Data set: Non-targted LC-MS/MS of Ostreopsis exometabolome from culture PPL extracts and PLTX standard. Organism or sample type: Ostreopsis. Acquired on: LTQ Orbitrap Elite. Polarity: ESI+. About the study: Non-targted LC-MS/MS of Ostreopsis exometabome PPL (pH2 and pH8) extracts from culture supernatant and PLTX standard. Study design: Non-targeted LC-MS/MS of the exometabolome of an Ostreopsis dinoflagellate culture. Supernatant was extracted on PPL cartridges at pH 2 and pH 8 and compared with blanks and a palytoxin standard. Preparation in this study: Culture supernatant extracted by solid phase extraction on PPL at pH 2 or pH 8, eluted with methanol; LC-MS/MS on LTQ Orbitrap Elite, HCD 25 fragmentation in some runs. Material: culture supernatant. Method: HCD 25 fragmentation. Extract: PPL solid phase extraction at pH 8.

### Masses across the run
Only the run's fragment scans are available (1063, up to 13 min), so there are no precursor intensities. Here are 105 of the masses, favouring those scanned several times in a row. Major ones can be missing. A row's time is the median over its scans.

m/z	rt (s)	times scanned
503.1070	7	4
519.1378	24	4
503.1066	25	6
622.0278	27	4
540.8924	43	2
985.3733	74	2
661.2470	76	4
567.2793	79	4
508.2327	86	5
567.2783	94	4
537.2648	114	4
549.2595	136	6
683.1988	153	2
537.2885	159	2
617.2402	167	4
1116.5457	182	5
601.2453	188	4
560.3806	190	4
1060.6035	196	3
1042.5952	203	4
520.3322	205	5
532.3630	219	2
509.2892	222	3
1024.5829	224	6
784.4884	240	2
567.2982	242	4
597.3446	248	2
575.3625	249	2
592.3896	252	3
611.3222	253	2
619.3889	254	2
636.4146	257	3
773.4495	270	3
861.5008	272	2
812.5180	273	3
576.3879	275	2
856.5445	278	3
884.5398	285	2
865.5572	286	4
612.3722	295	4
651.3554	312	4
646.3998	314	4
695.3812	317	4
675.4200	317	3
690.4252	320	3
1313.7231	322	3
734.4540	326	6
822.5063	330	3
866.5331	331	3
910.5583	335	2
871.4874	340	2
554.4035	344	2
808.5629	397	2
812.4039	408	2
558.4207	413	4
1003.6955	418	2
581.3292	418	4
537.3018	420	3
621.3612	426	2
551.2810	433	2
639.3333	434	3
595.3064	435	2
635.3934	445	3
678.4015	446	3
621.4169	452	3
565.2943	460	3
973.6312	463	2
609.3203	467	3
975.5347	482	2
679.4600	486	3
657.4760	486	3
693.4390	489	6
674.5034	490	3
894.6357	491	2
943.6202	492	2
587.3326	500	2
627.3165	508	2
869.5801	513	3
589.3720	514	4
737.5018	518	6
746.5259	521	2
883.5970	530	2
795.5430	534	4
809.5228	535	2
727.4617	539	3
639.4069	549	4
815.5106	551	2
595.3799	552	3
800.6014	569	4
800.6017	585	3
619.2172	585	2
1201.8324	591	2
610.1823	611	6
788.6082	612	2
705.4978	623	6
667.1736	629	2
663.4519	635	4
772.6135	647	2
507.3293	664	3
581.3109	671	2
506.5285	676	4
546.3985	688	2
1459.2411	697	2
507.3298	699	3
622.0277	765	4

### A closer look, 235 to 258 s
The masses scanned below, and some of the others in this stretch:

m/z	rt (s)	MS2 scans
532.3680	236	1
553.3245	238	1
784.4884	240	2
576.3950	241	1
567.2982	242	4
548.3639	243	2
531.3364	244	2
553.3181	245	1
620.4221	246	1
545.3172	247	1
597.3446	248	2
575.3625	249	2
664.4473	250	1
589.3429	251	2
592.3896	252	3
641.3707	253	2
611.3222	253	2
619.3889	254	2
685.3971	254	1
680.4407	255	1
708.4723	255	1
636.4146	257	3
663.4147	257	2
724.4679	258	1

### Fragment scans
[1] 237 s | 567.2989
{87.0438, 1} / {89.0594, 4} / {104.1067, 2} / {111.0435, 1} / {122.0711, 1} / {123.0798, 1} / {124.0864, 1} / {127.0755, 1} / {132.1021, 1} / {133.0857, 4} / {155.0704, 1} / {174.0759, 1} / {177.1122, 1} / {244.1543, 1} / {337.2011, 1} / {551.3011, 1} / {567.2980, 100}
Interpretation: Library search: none. Tentative formulas, best first: C22H43N6O11+, score 0.28. Fragments with one fitting formula: 155.0704 C8H11O3+, 132.1021 C6H14NO2+, 127.0755 C7H11O2+, 124.0864 C6H10N3+, 122.0711 C6H8N3+, 104.1067 C5H14NO+, 89.0594 C4H9O2+, 87.0438 C4H7O2+. Often a marker: 104.1067 (choline), 89.0594 (polyethylene glycol unit); isomers are possible.

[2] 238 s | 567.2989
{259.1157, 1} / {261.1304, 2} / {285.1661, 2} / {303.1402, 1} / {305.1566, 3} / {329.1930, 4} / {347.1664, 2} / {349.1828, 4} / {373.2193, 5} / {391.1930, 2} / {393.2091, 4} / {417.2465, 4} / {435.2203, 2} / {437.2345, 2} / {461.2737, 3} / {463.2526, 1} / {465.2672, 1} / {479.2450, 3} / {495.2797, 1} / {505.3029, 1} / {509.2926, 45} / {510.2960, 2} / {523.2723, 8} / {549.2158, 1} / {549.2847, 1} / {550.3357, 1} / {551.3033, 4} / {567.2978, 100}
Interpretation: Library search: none. No formula scored well.

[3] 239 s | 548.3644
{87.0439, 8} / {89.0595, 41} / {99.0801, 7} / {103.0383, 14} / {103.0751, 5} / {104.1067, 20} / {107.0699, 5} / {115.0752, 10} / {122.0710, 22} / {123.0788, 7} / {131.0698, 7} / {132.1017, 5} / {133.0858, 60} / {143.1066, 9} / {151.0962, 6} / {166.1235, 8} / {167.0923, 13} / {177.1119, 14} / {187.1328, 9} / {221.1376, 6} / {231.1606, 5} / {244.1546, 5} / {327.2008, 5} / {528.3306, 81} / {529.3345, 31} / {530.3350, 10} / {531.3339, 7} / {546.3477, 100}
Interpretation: Composition C24H54NO12+; not identified further.

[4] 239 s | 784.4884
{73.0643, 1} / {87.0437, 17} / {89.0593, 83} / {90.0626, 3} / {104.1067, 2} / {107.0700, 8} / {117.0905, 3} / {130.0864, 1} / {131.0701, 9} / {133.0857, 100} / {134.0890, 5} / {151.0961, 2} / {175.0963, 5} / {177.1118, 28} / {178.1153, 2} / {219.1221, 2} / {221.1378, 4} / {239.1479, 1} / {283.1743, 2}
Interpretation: Likely HO-PEG17-OH, OCCOCCOCCOCCOCCOCCOCCOCCOCCOCCOCCOCCOCCOCCOCCOCCOCCO (C34H70O18, [M+NH4]+). Confidence 0.87. Likely class: Organooxygen compounds.
Fragment ions: 87.0437 C4H7O2+; 89.0593 C4H9O2+ (piece *CCOCCO); 107.0700 C4H11O3+ (piece *OCCOCCO); 131.0701 C6H11O3+; 175.0963 C8H15O4+; 177.1118 C8H17O4+ (piece *CCOCCOCCOCCO)
Possible structures for C34H70O18 [M+NH4]+ (probability): HO-PEG17-OH, OCCOCCOCCOCCOCCOCCOCCOCCOCCOCCOCCOCCOCCOCCOCCOCCOCCO (87%); not listed (13%)

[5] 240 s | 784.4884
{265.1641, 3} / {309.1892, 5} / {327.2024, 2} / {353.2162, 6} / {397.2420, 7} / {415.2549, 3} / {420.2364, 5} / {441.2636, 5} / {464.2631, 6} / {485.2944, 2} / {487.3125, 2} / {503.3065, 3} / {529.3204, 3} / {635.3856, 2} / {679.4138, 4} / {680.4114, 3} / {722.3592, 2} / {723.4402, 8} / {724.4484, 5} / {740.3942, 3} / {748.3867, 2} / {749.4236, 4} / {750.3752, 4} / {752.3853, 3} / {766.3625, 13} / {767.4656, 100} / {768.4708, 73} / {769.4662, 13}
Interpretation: Likely HO-PEG17-OH, OCCOCCOCCOCCOCCOCCOCCOCCOCCOCCOCCOCCOCCOCCOCCOCCOCCO (C34H70O18, [M+NH4]+). Confidence 0.81. Likely class: Organooxygen compounds. A better scan would help confirm this.
Fragment ions: 309.1892 C14H29O7+ (piece *CCOCCOCCOCCOCCOCCOCCO); 353.2162 C16H33O8+ (piece *CCOCCOCCOCCOCCOCCOCCOCCO); 397.2420 C18H37O9+ (piece *CCOCCOCCOCCOCCOCCOCCOCCOCCO); 420.2364 C23H34NO6+; 767.4656 C34H71O18+ (loss of NH3)
Possible structures for C34H70O18 [M+NH4]+ (probability): HO-PEG17-OH, OCCOCCOCCOCCOCCOCCOCCOCCOCCOCCOCCOCCOCCOCCOCCOCCOCCO (81%); not listed (19%)

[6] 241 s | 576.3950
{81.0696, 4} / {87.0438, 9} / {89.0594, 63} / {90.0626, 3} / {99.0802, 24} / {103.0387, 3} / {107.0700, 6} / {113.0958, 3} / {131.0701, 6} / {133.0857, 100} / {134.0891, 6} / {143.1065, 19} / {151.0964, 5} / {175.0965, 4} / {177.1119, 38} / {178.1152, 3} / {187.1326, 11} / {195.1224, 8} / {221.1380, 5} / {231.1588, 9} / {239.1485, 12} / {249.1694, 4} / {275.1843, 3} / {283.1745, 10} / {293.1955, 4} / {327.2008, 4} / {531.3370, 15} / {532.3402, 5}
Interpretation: Ion formula probably C26H58NO12+. Confidence 0.56.
Fragment ions: 81.0696 C6H9+; 87.0438 C4H7O2+; 89.0594 C4H9O2+; 99.0802 C6H11O+; 107.0700 C4H11O3+; 131.0701 C6H11O3+; 143.1065 C8H15O2+; 151.0964 C6H15O4+; 175.0965 C8H15O4+; 177.1119 C8H17O4+; 187.1326 C10H19O3+; 195.1224 C8H19O5+; 221.1380 C10H21O5+; 231.1588 C12H23O4+; 239.1485 C10H23O6+; 249.1694 C12H25O5+; 283.1745 C12H27O7+; 531.3370 C24H51O12+ (loss of C2H7N)

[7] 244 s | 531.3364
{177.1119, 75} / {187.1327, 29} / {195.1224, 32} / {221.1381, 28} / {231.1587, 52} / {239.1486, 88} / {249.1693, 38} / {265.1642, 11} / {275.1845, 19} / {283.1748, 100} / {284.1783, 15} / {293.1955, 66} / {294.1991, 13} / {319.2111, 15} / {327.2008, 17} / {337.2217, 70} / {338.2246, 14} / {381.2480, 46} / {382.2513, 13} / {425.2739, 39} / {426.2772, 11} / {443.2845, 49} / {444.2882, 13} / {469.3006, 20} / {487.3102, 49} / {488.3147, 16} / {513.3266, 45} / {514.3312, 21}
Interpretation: Ion formula probably C24H51O12+. Confidence 0.65.
Fragment ions: 177.1119 C8H17O4+; 187.1327 C10H19O3+; 195.1224 C8H19O5+; 221.1381 C10H21O5+; 231.1587 C12H23O4+; 239.1486 C10H23O6+; 249.1693 C12H25O5+; 265.1642 C12H25O6+; 275.1845 C14H27O5+; 283.1748 C12H27O7+; 293.1955 C14H29O6+; 327.2008 C14H31O8+; 337.2217 C16H33O7+; 381.2480 C18H37O8+; 425.2739 C20H41O9+; 443.2845 C20H43O10+ (loss of C4H8O2); 469.3006 C22H45O10+ (loss of C2H6O2); 487.3102 C22H47O11+ (loss of C2H4O); 513.3266 C24H49O11+ (loss of H2O)

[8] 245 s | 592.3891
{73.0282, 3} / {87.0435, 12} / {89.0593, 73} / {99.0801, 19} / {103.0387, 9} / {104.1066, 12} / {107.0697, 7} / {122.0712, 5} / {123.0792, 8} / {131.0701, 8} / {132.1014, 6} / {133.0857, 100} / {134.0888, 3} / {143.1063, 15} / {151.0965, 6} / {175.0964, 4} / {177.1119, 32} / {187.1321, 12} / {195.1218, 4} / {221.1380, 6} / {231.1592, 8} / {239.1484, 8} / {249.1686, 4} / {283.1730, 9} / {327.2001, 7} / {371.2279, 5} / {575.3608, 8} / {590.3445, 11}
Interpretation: Likely formula C26H54O13 ([M+NH4]+, ion C26H58NO13+). Confidence 0.95. Likely class: Organooxygen compounds.
Fragment ions: 87.0435 C4H7O2+; 89.0593 C4H9O2+; 99.0801 C6H11O+; 103.0387 C4H7O3+; 107.0697 C4H11O3+; 123.0792 C8H11O+; 131.0701 C6H11O3+; 143.1063 C8H15O2+; 151.0965 C6H15O4+; 175.0964 C8H15O4+; 177.1119 C8H17O4+; 187.1321 C10H19O3+; 221.1380 C10H21O5+; 231.1592 C12H23O4+; 239.1484 C10H23O6+; 249.1686 C12H25O5+; 327.2001 C14H31O8+; 371.2279 C16H35O9+; 575.3608 C26H55O13+ (loss of NH3)

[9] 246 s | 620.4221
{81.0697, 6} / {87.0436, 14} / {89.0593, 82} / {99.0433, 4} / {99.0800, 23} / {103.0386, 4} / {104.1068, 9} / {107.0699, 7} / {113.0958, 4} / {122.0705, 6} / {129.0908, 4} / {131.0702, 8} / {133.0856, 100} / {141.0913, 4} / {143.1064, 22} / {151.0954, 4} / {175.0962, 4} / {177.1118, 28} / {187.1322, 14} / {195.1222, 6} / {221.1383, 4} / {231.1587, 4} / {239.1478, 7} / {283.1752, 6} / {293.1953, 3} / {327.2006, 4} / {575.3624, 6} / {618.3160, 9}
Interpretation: Likely formula C28H58O13 ([M+NH4]+, ion C28H62NO13+). Confidence 0.91. Likely class: Organooxygen compounds.
Fragment ions: 81.0697 C6H9+; 87.0436 C4H7O2+; 89.0593 C4H9O2+; 99.0800 C6H11O+; 107.0699 C4H11O3+; 129.0908 C7H13O2+; 131.0702 C6H11O3+; 143.1064 C8H15O2+; 175.0962 C8H15O4+; 177.1118 C8H17O4+; 187.1322 C10H19O3+; 195.1222 C8H19O5+; 231.1587 C12H23O4+; 239.1478 C10H23O6+; 283.1752 C12H27O7+; 327.2006 C14H31O8+; 575.3624 C26H55O13+ (loss of C2H7N)
Possible structures for C28H58O13 [M+NH4]+ (probability): CCCCOCCOCCOCCOCCOCCOCCOCCOCCOCCOCCOCCOCCO (10%); OCCOCCOCCOCCOCCOCCCCOCCCCOCCOCCOCCOCCOCCO (4%); not listed (86%)

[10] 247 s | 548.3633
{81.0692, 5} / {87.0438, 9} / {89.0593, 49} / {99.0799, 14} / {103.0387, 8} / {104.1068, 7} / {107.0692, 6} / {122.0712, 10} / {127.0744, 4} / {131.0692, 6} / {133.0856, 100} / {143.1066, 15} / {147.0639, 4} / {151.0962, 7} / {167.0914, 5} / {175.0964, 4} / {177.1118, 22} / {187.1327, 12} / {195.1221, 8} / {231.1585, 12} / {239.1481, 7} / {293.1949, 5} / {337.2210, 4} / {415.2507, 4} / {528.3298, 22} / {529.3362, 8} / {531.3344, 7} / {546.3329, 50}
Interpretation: Likely formula C24H50O12 ([M+NH4]+, ion C24H54NO12+). Confidence 0.93. Likely class: Organooxygen compounds.
Fragment ions: 81.0692 C6H9+; 87.0438 C4H7O2+; 89.0593 C4H9O2+; 99.0799 C6H11O+; 103.0387 C4H7O3+; 107.0692 C4H11O3+; 127.0744 C7H11O2+; 131.0692 C6H11O3+; 143.1066 C8H15O2+; 151.0962 C6H15O4+; 167.0914 C6H15O5+; 177.1118 C8H17O4+; 187.1327 C10H19O3+; 195.1221 C8H19O5+; 231.1585 C12H23O4+; 239.1481 C10H23O6+; 293.1949 C14H29O6+; 531.3344 C24H51O12+ (loss of NH3)

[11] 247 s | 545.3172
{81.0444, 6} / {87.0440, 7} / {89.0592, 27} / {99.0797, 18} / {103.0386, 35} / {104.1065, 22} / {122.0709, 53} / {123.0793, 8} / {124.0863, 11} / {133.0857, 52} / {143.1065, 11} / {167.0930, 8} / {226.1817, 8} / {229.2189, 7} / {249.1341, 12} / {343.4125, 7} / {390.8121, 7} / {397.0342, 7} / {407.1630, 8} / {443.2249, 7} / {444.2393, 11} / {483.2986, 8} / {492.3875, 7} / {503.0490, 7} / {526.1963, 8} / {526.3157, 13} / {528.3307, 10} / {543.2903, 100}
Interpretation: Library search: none. No formula scored well. Fragments with one fitting formula: 143.1065 C8H15O2+, 124.0863 C6H10N3+, 122.0709 C6H8N3+, 104.1065 C5H14NO+, 103.0386 C4H7O3+, 89.0592 C4H9O2+, 87.0440 C4H7O2+, 81.0444 C4H5N2+. Often a marker: 104.1065 (choline), 89.0592 (polyethylene glycol unit); isomers are possible.

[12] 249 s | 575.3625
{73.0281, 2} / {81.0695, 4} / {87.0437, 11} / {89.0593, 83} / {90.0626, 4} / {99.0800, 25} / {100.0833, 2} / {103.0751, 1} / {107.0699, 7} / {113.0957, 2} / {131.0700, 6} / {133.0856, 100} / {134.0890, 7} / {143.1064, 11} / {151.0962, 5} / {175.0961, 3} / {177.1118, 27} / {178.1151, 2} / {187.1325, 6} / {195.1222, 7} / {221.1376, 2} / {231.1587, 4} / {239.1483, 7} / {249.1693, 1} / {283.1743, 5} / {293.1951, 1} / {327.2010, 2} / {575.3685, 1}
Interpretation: Elutes with scan 8, and the two masses fit one molecule, C26H54O13, as [M+NH4]+ there and [M+H]+ here. So this ion is probably C26H55O13+.
Fragment ions: 81.0695 C6H9+; 87.0437 C4H7O2+; 89.0593 C4H9O2+; 99.0800 C6H11O+; 107.0699 C4H11O3+; 131.0700 C6H11O3+; 143.1064 C8H15O2+; 151.0962 C6H15O4+; 177.1118 C8H17O4+; 187.1325 C10H19O3+; 195.1222 C8H19O5+; 239.1483 C10H23O6+; 283.1743 C12H27O7+; 575.3685 precursor

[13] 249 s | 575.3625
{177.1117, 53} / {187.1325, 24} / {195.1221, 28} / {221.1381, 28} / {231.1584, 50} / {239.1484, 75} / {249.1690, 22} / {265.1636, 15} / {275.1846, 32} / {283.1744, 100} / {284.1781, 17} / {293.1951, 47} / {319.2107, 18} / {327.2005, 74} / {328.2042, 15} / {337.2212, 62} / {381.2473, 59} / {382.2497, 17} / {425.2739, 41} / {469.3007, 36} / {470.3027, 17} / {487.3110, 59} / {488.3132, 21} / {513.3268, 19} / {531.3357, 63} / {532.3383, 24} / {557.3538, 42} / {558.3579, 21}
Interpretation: Elutes with scan 8, and together they fit one molecule, C26H54O13, as [M+NH4]+ there and [M+H]+ here. The ion is then C26H55O13+.
Fragment ions: 177.1117 C8H17O4+; 187.1325 C10H19O3+; 195.1221 C8H19O5+; 221.1381 C10H21O5+; 231.1584 C12H23O4+; 239.1484 C10H23O6+; 249.1690 C12H25O5+; 265.1636 C12H25O6+; 275.1846 C14H27O5+; 283.1744 C12H27O7+; 293.1951 C14H29O6+; 327.2005 C14H31O8+; 337.2212 C16H33O7+; 381.2473 C18H37O8+; 425.2739 C20H41O9+; 469.3007 C22H45O10+; 487.3110 C22H47O11+ (loss of C4H8O2); 513.3268 C24H49O11+ (loss of C2H6O2); 531.3357 C24H51O12+ (loss of C2H4O); 557.3538 C26H53O12+ (loss of H2O)

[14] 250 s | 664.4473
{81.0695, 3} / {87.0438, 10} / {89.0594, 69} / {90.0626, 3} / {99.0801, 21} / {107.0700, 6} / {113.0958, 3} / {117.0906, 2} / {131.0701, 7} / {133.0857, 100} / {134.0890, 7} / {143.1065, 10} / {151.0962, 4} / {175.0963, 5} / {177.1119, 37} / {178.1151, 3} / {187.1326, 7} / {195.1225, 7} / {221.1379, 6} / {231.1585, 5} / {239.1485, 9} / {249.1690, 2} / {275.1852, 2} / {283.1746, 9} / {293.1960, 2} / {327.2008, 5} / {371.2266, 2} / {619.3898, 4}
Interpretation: Likely formula C30H62O14 ([M+NH4]+, ion C30H66NO14+). Confidence 0.95.
Fragment ions: 87.0438 C4H7O2+; 89.0594 C4H9O2+; 99.0801 C6H11O+; 107.0700 C4H11O3+; 131.0701 C6H11O3+; 143.1065 C8H15O2+; 151.0962 C6H15O4+; 175.0963 C8H15O4+; 177.1119 C8H17O4+; 187.1326 C10H19O3+; 195.1225 C8H19O5+; 221.1379 C10H21O5+; 231.1585 C12H23O4+; 239.1485 C10H23O6+; 283.1746 C12H27O7+; 327.2008 C14H31O8+
Possible structures for C30H62O14 [M+NH4]+ (probability): CC(C)COCCOCCOCCOCCOCCOCCOCCOCCOCCOCCOCCOCCOCCO (7%); CCCCOCCOCCOCCOCCOCCOCCOCCOCCOCCOCCOCCOCCOCCO (in silico) (3%); not listed (90%)

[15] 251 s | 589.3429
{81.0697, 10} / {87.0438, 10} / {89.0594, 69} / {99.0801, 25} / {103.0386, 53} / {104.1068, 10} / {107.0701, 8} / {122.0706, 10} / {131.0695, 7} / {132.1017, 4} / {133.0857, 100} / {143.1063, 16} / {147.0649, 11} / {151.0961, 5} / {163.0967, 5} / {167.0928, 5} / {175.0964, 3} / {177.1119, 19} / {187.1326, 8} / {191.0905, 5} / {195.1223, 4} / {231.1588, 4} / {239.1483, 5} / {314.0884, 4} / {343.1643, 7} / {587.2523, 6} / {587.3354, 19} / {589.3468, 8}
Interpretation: Likely formula C26H52O14 ([M+H]+, ion C26H53O14+). Confidence 0.93.
Fragment ions: 81.0697 C6H9+; 87.0438 C4H7O2+; 89.0594 C4H9O2+; 99.0801 C6H11O+; 103.0386 C4H7O3+; 107.0701 C4H11O3+; 131.0695 C6H11O3+; 143.1063 C8H15O2+; 147.0649 C6H11O4+; 151.0961 C6H15O4+; 163.0967 C7H15O4+; 177.1119 C8H17O4+; 187.1326 C10H19O3+; 191.0905 C8H15O5+; 195.1223 C8H19O5+; 239.1483 C10H23O6+; 589.3468 precursor

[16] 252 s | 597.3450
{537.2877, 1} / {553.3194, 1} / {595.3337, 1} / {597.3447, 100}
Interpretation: Comes out with scan 8, and together they fit one molecule, C26H54O13, as [M+NH4]+ there and [M+Na]+ here. That would make the ion C26H54NaO13+.
Fragment ions: 537.2877 C23H46NaO12+ (loss of C3H8O); 597.3447 precursor

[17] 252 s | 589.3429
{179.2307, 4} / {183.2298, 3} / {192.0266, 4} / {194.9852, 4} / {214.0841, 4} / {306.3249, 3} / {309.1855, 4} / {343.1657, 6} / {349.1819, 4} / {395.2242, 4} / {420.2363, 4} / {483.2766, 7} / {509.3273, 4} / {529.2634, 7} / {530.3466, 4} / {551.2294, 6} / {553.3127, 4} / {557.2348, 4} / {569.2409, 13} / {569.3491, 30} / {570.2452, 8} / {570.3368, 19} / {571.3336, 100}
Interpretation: Likely formula C26H52O14 ([M+H]+, ion C26H53O14+). A better scan would help confirm this. Confidence 0.87.
Fragment ions: 309.1855 C21H25O2+; 571.3336 C26H51O13+ (loss of H2O)

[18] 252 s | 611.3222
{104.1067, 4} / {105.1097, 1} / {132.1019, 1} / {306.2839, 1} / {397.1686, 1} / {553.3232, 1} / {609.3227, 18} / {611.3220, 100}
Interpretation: Ion formula probably C26H52NaO14+. Another ion of the same compound would help confirm this.

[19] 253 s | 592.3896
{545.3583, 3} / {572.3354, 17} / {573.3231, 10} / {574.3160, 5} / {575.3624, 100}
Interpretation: [M+NH4]+ of C26H54O13; best candidate, uncertain: OCCOCCOCCOCCOCCOCCCCOCCOCCOCCOCCOCCOCCO. A better scan would help confirm this. Confidence 0.62.
Fragment ions: 575.3624 C26H55O13+ (loss of NH3)
Possible structures for C26H54O13 [M+NH4]+ (probability): OCCOCCOCCOCCOCCOCCCCOCCOCCOCCOCCOCCOCCO (62%); not listed (38%)

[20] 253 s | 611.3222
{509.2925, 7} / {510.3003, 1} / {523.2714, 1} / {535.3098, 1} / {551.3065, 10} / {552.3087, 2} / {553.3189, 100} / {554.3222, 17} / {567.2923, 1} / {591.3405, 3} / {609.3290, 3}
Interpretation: Likely formula C26H52O14 ([M+Na]+, ion C26H52NaO14+). Another ion of the same compound would help confirm this. Confidence 0.78.
Fragment ions: 551.3065 C26H47O12+

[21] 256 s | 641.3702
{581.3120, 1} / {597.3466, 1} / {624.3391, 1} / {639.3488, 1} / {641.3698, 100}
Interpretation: Composition C28H58NaO14+; not identified further. Another ion of the same compound would help confirm this.

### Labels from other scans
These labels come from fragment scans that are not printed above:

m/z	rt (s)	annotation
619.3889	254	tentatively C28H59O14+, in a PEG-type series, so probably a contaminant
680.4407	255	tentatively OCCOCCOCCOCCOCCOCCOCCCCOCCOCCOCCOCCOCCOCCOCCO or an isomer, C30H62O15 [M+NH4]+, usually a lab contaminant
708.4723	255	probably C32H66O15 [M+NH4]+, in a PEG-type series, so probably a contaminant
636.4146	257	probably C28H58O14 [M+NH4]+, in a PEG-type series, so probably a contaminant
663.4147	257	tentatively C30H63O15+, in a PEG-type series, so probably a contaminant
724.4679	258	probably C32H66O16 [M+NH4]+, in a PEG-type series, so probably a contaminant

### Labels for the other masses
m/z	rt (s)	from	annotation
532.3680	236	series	likely an ethoxylated polymer, one of a series with steps of C2H4O
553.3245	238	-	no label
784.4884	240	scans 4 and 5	likely HO-PEG17-OH, C34H70O18 [M+NH4]+, usually a lab contaminant
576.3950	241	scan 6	tentatively C26H58NO12+, in a PEG-type series, so probably a contaminant
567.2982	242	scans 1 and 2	no label
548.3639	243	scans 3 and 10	probably C24H50O12 [M+NH4]+, in a PEG-type series, so probably a contaminant
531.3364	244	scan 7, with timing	probably [M+H]+ of the molecule that gives 548.3639 (C24H50O12), in a PEG-type series, so probably a contaminant
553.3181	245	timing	probably [M+Na]+ of the molecule that gives 548.3639 (C24H50O12), in a PEG-type series, so probably a contaminant
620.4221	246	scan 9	probably C28H58O13 [M+NH4]+, in a PEG-type series, so probably a contaminant
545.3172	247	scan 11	no label
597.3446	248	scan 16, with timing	probably [M+Na]+ of the molecule that gives 592.3896 (tentatively OCCOCCOCCOCCOCCOCCCCOCCOCCOCCOCCOCCOCCO), usually a lab contaminant
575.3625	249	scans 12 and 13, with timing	probably [M+H]+ of the molecule that gives 592.3896 (tentatively OCCOCCOCCOCCOCCOCCCCOCCOCCOCCOCCOCCOCCO), usually a lab contaminant
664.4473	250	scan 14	probably C30H62O14 [M+NH4]+, in a PEG-type series, so probably a contaminant
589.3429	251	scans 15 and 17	probably C26H52O14 [M+H]+
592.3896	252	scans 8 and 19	tentatively OCCOCCOCCOCCOCCOCCCCOCCOCCOCCOCCOCCOCCO, C26H54O13 [M+NH4]+, usually a lab contaminant
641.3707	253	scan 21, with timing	probably [M+Na]+ of the molecule that gives 636.4146 (C28H58O14), in a PEG-type series, so probably a contaminant
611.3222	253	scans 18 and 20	probably C26H52O14 [M+Na]+
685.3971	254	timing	probably [M+Na]+ of the molecule that gives 680.4407 (C30H62O15), usually a lab contaminant

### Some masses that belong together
- At 243 s, 3 masses probably come from one molecule, C24H50O12, in a PEG-type series, so probably a contaminant: 548.3639 [M+NH4]+, 531.3364 [M+H]+ and 553.3181 [M+Na]+.
- At 252 s, 3 masses probably come from one molecule, tentatively OCCOCCOCCOCCOCCOCCCCOCCOCCOCCOCCOCCOCCO (C26H54O13), usually a lab contaminant: 592.3896 [M+NH4]+, 575.3625 [M+H]+ and 597.3446 [M+Na]+.
- At 255 s, 2 masses probably come from one molecule, tentatively OCCOCCOCCOCCOCCOCCOCCCCOCCOCCOCCOCCOCCOCCOCCO or an isomer (C30H62O15), usually a lab contaminant: 680.4407 [M+NH4]+ and 685.3971 [M+Na]+.
- At 257 s, 2 masses probably come from one molecule, C28H58O14, in a PEG-type series, so probably a contaminant: 636.4146 [M+NH4]+ and 641.3707 [M+Na]+.